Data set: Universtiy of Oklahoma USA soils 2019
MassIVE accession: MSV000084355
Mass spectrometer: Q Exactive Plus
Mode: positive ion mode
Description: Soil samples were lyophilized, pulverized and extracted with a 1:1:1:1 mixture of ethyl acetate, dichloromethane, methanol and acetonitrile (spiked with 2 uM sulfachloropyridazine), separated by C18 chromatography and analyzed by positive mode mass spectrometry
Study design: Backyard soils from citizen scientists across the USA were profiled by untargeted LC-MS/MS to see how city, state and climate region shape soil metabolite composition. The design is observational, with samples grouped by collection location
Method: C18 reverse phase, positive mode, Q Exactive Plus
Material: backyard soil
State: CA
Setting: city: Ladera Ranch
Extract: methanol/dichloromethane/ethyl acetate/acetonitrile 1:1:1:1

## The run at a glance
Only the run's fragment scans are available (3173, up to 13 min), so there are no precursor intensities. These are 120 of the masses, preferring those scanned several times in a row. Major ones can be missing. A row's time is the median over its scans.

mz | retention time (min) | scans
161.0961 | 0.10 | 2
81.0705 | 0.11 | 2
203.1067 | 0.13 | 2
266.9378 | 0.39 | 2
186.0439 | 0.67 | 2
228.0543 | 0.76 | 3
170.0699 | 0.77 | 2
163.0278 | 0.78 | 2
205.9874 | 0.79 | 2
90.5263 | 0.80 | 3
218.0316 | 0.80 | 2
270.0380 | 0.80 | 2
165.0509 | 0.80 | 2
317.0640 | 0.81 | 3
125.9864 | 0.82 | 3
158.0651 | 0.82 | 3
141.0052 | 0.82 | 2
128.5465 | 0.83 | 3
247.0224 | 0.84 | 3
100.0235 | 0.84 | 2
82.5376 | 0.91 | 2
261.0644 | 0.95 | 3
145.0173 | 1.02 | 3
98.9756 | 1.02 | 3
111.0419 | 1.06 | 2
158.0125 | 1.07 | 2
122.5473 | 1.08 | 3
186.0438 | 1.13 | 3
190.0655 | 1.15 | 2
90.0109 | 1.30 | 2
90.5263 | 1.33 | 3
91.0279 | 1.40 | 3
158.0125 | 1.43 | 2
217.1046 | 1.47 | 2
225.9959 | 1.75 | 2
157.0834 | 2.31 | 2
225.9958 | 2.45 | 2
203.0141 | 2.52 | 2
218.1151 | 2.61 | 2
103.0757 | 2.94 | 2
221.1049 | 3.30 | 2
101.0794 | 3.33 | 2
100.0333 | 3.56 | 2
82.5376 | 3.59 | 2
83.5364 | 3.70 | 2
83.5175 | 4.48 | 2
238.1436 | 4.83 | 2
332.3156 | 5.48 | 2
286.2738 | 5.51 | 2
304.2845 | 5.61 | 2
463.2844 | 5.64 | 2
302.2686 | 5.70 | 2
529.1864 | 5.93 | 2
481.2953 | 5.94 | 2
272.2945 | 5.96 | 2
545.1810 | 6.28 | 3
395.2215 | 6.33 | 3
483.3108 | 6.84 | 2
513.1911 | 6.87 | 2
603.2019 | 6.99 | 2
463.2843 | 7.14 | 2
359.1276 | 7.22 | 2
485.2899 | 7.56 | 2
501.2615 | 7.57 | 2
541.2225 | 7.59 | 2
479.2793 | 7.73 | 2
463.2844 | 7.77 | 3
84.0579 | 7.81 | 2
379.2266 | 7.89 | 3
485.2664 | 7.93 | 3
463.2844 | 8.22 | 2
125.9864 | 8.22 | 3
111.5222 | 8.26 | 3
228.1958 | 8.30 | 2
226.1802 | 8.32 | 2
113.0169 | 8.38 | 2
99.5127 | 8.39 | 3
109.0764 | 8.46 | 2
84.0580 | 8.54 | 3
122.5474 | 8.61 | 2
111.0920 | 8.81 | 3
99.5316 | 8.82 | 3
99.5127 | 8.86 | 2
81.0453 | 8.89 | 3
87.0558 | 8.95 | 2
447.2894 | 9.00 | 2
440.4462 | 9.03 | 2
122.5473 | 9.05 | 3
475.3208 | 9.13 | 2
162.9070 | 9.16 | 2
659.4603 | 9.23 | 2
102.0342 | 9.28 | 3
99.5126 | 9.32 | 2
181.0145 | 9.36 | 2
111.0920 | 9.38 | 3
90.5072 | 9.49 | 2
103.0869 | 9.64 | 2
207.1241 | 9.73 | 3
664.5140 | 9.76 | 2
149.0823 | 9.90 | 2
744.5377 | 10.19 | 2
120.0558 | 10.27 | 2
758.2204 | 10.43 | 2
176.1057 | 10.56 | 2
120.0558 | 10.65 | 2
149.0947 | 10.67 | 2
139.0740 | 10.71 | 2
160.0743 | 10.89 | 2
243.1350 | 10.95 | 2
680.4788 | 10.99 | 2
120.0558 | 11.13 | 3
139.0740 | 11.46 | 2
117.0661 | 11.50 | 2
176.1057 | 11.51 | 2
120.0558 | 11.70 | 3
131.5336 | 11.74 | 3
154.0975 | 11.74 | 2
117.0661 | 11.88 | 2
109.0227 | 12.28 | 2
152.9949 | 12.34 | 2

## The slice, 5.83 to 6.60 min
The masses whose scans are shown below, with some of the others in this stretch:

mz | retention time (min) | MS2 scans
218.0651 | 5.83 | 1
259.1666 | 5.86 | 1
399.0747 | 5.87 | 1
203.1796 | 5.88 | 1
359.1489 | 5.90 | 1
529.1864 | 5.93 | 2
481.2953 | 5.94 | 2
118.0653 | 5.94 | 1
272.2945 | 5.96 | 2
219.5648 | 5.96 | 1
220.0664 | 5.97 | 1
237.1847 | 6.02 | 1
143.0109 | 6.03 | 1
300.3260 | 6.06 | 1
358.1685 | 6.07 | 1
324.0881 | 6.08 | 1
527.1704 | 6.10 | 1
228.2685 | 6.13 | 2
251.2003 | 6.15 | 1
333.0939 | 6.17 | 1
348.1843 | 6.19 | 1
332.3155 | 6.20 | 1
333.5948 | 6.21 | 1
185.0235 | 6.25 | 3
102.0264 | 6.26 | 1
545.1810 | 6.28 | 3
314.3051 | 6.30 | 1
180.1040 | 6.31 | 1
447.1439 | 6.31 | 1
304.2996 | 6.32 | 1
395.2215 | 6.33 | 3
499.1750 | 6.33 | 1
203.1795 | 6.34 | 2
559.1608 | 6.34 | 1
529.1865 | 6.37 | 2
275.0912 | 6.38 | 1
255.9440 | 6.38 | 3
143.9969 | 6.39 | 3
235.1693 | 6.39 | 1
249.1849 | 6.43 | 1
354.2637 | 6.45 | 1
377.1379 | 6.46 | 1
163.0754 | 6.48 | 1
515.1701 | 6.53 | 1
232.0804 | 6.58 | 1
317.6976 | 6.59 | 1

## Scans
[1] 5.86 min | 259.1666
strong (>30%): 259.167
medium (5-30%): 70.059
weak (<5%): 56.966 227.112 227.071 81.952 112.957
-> Ion formula probably C15H24NaO2+. This ion alone may not settle the call.

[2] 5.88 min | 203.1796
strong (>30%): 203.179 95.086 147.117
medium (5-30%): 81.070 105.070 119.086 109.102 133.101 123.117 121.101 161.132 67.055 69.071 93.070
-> Composition C15H23+; not identified further.
Fragment ions: 67.055 C5H7+ | 69.071 C5H9+ | 81.070 C6H9+ | 93.070 C7H9+ | 95.086 C7H11+ | 105.070 C8H9+ (C7H14 lost) | 109.102 C8H13+ (C7H10 lost) | 119.086 C9H11+ (C6H12 lost) | 121.101 C9H13+ (C6H10 lost) | 123.117 C9H15+ (C6H8 lost) | 133.101 C10H13+ (C5H10 lost) | 147.117 C11H15+ (C4H8 lost) | 161.132 C12H17+ (C3H6 lost) | 203.179 C15H23+ (precursor)

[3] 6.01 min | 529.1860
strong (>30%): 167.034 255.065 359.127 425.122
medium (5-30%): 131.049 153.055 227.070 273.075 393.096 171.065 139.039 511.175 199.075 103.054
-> C31H29O8+; most likely C31H28O8 as [M+H]+. No structure assigned.
Fragment ions: 103.054 C8H7+ | 131.049 C9H7O+ | 139.039 C7H7O3+ | 153.055 C8H9O3+ | 167.034 C8H7O4+ | 171.065 C8H11O4+ | 199.075 C13H11O2+ | 227.070 C14H11O3+ | 255.065 C15H11O4+ | 359.127 C23H19O4+ | 393.096 C22H17O7+ | 425.122 C23H21O8+ | 511.175 C31H27O7+ (H2O lost)

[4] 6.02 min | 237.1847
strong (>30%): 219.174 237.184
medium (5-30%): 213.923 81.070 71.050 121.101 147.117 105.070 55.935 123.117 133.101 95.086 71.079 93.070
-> C15H25O2+; most likely C15H24O2 as [M+H]+. No structure assigned.
Fragment ions: 71.050 C4H7O+ | 81.070 C6H9+ | 93.070 C7H9+ | 95.086 C7H11+ | 105.070 C8H9+ | 121.101 C9H13+ | 123.117 C9H15+ | 133.101 C10H13+ | 147.117 C11H15+ (C4H10O2 lost) | 219.174 C15H23O+ (H2O lost) | 237.184 C15H25O2+ (precursor)

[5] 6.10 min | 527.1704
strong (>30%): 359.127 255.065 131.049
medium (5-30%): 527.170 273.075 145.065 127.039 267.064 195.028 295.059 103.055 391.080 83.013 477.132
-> Composition C31H27O8+; not identified further. This ion alone may not settle the call.
Fragment ions: 83.013 C4H3O2+ | 103.055 C8H7+ | 127.039 C6H7O3+ | 131.049 C9H7O+ | 145.065 C10H9O+ | 195.028 C9H7O5+ | 255.065 C15H11O4+ | 273.075 C15H13O5+ | 295.059 C17H11O5+ | 359.127 C23H19O4+ | 527.170 C31H27O8+ (precursor)

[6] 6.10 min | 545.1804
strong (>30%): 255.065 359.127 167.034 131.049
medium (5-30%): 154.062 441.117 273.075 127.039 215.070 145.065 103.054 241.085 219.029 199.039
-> C31H29O9+; most likely C31H28O9 as [M+H]+. No structure assigned.
Fragment ions: 103.054 C8H7+ | 127.039 C6H7O3+ | 131.049 C9H7O+ | 145.065 C10H9O+ | 154.062 C8H10O3+• | 167.034 C8H7O4+ | 199.039 C12H7O3+ | 215.070 C13H11O3+ | 219.029 C11H7O5+ | 241.085 C15H13O3+ | 255.065 C15H11O4+ | 273.075 C15H13O5+ | 359.127 C23H19O4+ | 441.117 C23H21O9+

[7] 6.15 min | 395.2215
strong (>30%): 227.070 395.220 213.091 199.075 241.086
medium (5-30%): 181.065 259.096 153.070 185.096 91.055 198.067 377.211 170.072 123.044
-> Composition C25H31O4+; not identified further.
Fragment ions: 91.055 C7H7+ | 123.044 C7H7O2+ | 153.070 C12H9+ | 181.065 C13H9O+ | 185.096 C13H13O+ | 199.075 C13H11O2+ | 213.091 C14H13O2+ | 227.070 C14H11O3+ | 241.086 C15H13O3+ | 377.211 C25H29O3+ (H2O lost) | 395.220 C25H31O4+ (precursor)

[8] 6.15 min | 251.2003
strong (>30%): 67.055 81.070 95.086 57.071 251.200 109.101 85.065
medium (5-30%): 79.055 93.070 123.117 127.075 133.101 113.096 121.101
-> Composition C16H27O2+; not identified further.
Fragment ions: 57.071 C4H9+ | 67.055 C5H7+ | 79.055 C6H7+ | 81.070 C6H9+ | 85.065 C5H9O+ | 93.070 C7H9+ | 95.086 C7H11+ | 109.101 C8H13+ | 113.096 C7H13O+ | 121.101 C9H13+ | 123.117 C9H15+ | 127.075 C7H11O2+ | 133.101 C10H13+ | 251.200 C16H27O2+ (precursor)

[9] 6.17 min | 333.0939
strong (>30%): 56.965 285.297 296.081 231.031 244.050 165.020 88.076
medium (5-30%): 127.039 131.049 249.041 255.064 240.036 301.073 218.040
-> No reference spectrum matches. Formula: undetermined. Fragments with one fitting formula: 88.076 C4H10NO+.

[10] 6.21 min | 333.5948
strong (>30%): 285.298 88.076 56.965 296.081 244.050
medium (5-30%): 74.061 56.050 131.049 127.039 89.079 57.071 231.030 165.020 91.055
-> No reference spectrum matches. Formula: undetermined. Fragments with one fitting formula: 91.055 C7H7+, 88.076 C4H10NO+, 74.061 C3H8NO+, 57.071 C4H9+, 56.050 C3H6N+.

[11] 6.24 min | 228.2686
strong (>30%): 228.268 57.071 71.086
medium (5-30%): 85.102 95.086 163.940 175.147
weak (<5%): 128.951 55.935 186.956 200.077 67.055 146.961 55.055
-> Composition C15H34N+; not identified further. Likely class: Organonitrogen compounds.
Fragment ions: 57.071 C4H9+ | 71.086 C5H11+ | 85.102 C6H13+ | 228.268 C15H34N+ (precursor)

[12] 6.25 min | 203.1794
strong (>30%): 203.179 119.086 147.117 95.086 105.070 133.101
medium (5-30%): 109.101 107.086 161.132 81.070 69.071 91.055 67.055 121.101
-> Composition C15H23+; not identified further.
Fragment ions: 67.055 C5H7+ | 69.071 C5H9+ | 81.070 C6H9+ | 91.055 C7H7+ | 95.086 C7H11+ | 105.070 C8H9+ (C7H14 lost) | 107.086 C8H11+ (C7H12 lost) | 109.101 C8H13+ (C7H10 lost) | 119.086 C9H11+ (C6H12 lost) | 121.101 C9H13+ (C6H10 lost) | 133.101 C10H13+ (C5H10 lost) | 147.117 C11H15+ (C4H8 lost) | 203.179 C15H23+ (precursor)

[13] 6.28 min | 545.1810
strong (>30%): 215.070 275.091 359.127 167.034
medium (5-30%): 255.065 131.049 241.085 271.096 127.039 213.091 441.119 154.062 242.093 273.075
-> C31H29O9+; most likely C31H28O9 as [M+H]+. No structure assigned.
Fragment ions: 127.039 C6H7O3+ | 131.049 C9H7O+ | 154.062 C8H10O3+• | 167.034 C8H7O4+ | 213.091 C14H13O2+ | 215.070 C13H11O3+ | 241.085 C15H13O3+ | 242.093 C15H14O3+• | 255.065 C15H11O4+ | 271.096 C16H15O4+ | 275.091 C15H15O5+ | 359.127 C23H19O4+ | 441.119 C23H21O9+

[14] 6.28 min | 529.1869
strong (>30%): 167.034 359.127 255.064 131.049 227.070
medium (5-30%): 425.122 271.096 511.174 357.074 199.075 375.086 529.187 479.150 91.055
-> C31H29O8+; most likely C31H28O8 as [M+H]+. No structure assigned.
Fragment ions: 91.055 C7H7+ | 131.049 C9H7O+ | 167.034 C8H7O4+ | 199.075 C13H11O2+ | 227.070 C14H11O3+ | 255.064 C15H11O4+ | 271.096 C16H15O4+ | 359.127 C23H19O4+ | 375.086 C22H15O6+ | 479.150 C30H23O6+ | 511.174 C31H27O7+ (H2O lost) | 529.187 C31H29O8+ (precursor)

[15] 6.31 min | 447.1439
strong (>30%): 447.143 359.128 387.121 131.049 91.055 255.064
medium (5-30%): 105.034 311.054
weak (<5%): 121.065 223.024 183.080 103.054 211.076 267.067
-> Ion formula probably C26H23O7+.
Fragment ions: 91.055 C7H7+ | 103.054 C8H7+ | 105.034 C7H5O+ | 121.065 C8H9O+ | 131.049 C9H7O+ | 211.076 C14H11O2+ | 223.024 C10H7O6+ | 311.054 C17H11O6+ | 359.128 C23H19O4+ (C3H4O3 lost) | 447.143 C26H23O7+ (precursor)

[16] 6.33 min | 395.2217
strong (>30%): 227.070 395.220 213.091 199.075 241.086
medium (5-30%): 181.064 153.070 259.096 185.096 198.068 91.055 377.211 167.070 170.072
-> Composition C25H31O4+; not identified further.
Fragment ions: 91.055 C7H7+ | 153.070 C12H9+ | 167.070 C9H11O3+ | 181.064 C13H9O+ | 185.096 C13H13O+ | 199.075 C13H11O2+ | 213.091 C14H13O2+ | 227.070 C14H11O3+ | 241.086 C15H13O3+ | 259.096 C15H15O4+ | 377.211 C25H29O3+ (H2O lost) | 395.220 C25H31O4+ (precursor)

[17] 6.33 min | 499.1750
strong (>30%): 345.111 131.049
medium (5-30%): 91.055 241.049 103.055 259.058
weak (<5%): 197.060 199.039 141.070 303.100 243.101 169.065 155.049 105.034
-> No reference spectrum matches. Formula candidates: C22H31N2O9S+ 0.41; C23H32O10P+ 0.10. Fragments with one fitting formula: 103.055 C8H7+, 91.055 C7H7+.

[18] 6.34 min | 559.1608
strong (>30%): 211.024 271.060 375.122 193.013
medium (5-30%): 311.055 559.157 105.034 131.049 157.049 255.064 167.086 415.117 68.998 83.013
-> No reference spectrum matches. Formula candidates: C31H27O10+ 0.74. If right, neutral C31H26O10, [M+H]+. If C31H27O10+: fragment formulas: 415.117 C25H19O6+, 375.122 C23H19O5+, 311.055 C17H11O6+, 271.060 C15H11O5+, 211.024 C9H7O6+, 193.013 C9H5O5+, 167.086 C13H11+, 157.049 C7H9O4+, 131.049 C9H7O+, 105.034 C7H5O+, 83.013 C4H3O2+, 68.998 C3HO2+.

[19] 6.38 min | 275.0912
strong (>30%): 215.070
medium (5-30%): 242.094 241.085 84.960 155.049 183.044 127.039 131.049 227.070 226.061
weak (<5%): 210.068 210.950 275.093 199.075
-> Ion formula probably C15H15O5+.
Fragment ions: 127.039 C6H7O3+ | 131.049 C9H7O+ | 155.049 C11H7O+ | 183.044 C12H7O2+ (C3H8O3 lost) | 215.070 C13H11O3+ (C2H4O2 lost) | 227.070 C14H11O3+ (CH4O2 lost) | 275.093 C15H15O5+ (precursor)

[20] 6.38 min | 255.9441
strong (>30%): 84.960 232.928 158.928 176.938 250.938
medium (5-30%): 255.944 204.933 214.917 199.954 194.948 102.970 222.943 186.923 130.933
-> Reads as inorganic or metal-containing ion.

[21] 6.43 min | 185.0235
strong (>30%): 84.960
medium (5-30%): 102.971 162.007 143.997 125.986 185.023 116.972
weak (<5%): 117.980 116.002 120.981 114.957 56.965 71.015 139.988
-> Probably not a sample metabolite as such: calcium adduct ion, CaC5H9N2O3+.

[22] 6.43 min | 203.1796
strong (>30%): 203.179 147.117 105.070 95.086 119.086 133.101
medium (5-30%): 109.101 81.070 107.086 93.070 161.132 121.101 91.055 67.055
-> Composition C15H23+; not identified further.
Fragment ions: 67.055 C5H7+ | 81.070 C6H9+ | 91.055 C7H7+ | 93.070 C7H9+ | 95.086 C7H11+ | 105.070 C8H9+ (C7H14 lost) | 107.086 C8H11+ (C7H12 lost) | 109.101 C8H13+ (C7H10 lost) | 119.086 C9H11+ (C6H12 lost) | 121.101 C9H13+ (C6H10 lost) | 133.101 C10H13+ (C5H10 lost) | 147.117 C11H15+ (C4H8 lost) | 161.132 C12H17+ (C3H6 lost) | 203.179 C15H23+ (precursor)

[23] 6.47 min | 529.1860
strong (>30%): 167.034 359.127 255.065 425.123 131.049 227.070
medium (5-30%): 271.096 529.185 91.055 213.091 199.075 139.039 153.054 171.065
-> C31H29O8+; most likely C31H28O8 as [M+H]+. No structure assigned.
Fragment ions: 91.055 C7H7+ | 131.049 C9H7O+ | 139.039 C7H7O3+ | 153.054 C8H9O3+ | 167.034 C8H7O4+ | 171.065 C8H11O4+ | 199.075 C13H11O2+ | 213.091 C14H13O2+ | 227.070 C14H11O3+ | 255.065 C15H11O4+ | 271.096 C16H15O4+ | 359.127 C23H19O4+ | 425.123 C23H21O8+ | 529.185 C31H29O8+ (precursor)

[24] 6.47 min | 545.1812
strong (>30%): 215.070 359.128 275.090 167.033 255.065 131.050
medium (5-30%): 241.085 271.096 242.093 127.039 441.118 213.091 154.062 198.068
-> C31H29O9+; most likely C31H28O9 as [M+H]+. No structure assigned.
Fragment ions: 127.039 C6H7O3+ | 131.050 C9H7O+ | 167.033 C8H7O4+ | 213.091 C14H13O2+ | 215.070 C13H11O3+ | 255.065 C15H11O4+ | 271.096 C16H15O4+ | 359.128 C23H19O4+ | 441.118 C23H21O9+

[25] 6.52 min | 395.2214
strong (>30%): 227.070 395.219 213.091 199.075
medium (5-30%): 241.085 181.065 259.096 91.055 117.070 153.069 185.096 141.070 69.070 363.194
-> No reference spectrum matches. Formula candidates: C25H31O4+ 0.79; C17H35N2O6S+ 0.15. If C25H31O4+: assigned ions: 259.096 C15H15O4+, 241.085 C15H13O3+, 227.070 C14H11O3+, 213.091 C14H13O2+, 199.075 C13H11O2+, 185.096 C13H13O+, 181.065 C13H9O+, 153.069 C12H9+, 141.070 C11H9+, 117.070 C9H9+, 91.055 C7H7+, 69.070 C5H9+.

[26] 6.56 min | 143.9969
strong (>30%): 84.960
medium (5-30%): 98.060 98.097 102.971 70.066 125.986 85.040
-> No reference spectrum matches. Formula: undetermined.

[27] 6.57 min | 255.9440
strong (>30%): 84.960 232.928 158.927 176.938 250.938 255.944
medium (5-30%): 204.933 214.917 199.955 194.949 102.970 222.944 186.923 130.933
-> Reads as inorganic or metal-containing ion.

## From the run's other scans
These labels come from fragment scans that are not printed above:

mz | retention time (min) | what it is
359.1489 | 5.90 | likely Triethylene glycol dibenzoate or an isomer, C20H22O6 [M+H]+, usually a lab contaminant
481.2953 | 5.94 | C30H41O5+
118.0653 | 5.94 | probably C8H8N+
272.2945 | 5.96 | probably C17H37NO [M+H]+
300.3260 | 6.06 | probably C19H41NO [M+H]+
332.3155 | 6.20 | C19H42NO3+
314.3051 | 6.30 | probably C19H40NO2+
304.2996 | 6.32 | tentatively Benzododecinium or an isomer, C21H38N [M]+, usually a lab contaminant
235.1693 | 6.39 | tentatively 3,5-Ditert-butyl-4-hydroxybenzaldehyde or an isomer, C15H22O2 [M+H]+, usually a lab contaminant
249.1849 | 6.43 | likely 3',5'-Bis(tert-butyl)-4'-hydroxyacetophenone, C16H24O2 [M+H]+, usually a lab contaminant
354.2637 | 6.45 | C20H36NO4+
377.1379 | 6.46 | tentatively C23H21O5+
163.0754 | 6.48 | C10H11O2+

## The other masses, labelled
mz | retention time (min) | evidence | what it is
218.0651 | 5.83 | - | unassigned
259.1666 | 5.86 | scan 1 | tentatively C15H24NaO2+
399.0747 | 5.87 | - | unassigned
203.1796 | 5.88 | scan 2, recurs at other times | C15H23+ (perhaps background, or a peak's tail)
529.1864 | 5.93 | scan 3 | probably C31H28O8 [M+H]+
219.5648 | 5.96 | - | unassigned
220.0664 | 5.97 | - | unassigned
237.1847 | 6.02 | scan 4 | probably C15H24O2 [M+H]+
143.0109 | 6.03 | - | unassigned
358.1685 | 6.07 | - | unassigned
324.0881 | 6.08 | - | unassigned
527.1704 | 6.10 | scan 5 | probably C31H27O8+
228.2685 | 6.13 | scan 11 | C15H34N+
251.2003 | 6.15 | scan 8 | C16H27O2+
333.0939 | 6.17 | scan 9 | unassigned
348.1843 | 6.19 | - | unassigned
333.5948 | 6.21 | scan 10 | unassigned
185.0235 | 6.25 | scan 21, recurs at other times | probably a calcium adduct ion (perhaps background, or a peak's tail)
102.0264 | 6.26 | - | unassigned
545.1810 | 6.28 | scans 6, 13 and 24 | probably C31H28O9 [M+H]+
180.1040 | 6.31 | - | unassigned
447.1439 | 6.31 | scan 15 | tentatively C26H23O7+
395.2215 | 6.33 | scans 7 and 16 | C25H31O4+
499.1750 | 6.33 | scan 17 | unassigned
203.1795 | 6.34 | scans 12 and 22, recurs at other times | C15H23+ (perhaps background, or a peak's tail)
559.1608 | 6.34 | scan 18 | unassigned
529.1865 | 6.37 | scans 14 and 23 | probably C31H28O8 [M+H]+
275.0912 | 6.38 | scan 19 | tentatively C15H15O5+
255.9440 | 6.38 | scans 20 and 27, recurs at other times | probably an inorganic or metal-containing ion (perhaps background, or a peak's tail)
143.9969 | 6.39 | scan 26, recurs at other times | unassigned (perhaps background, or a peak's tail)
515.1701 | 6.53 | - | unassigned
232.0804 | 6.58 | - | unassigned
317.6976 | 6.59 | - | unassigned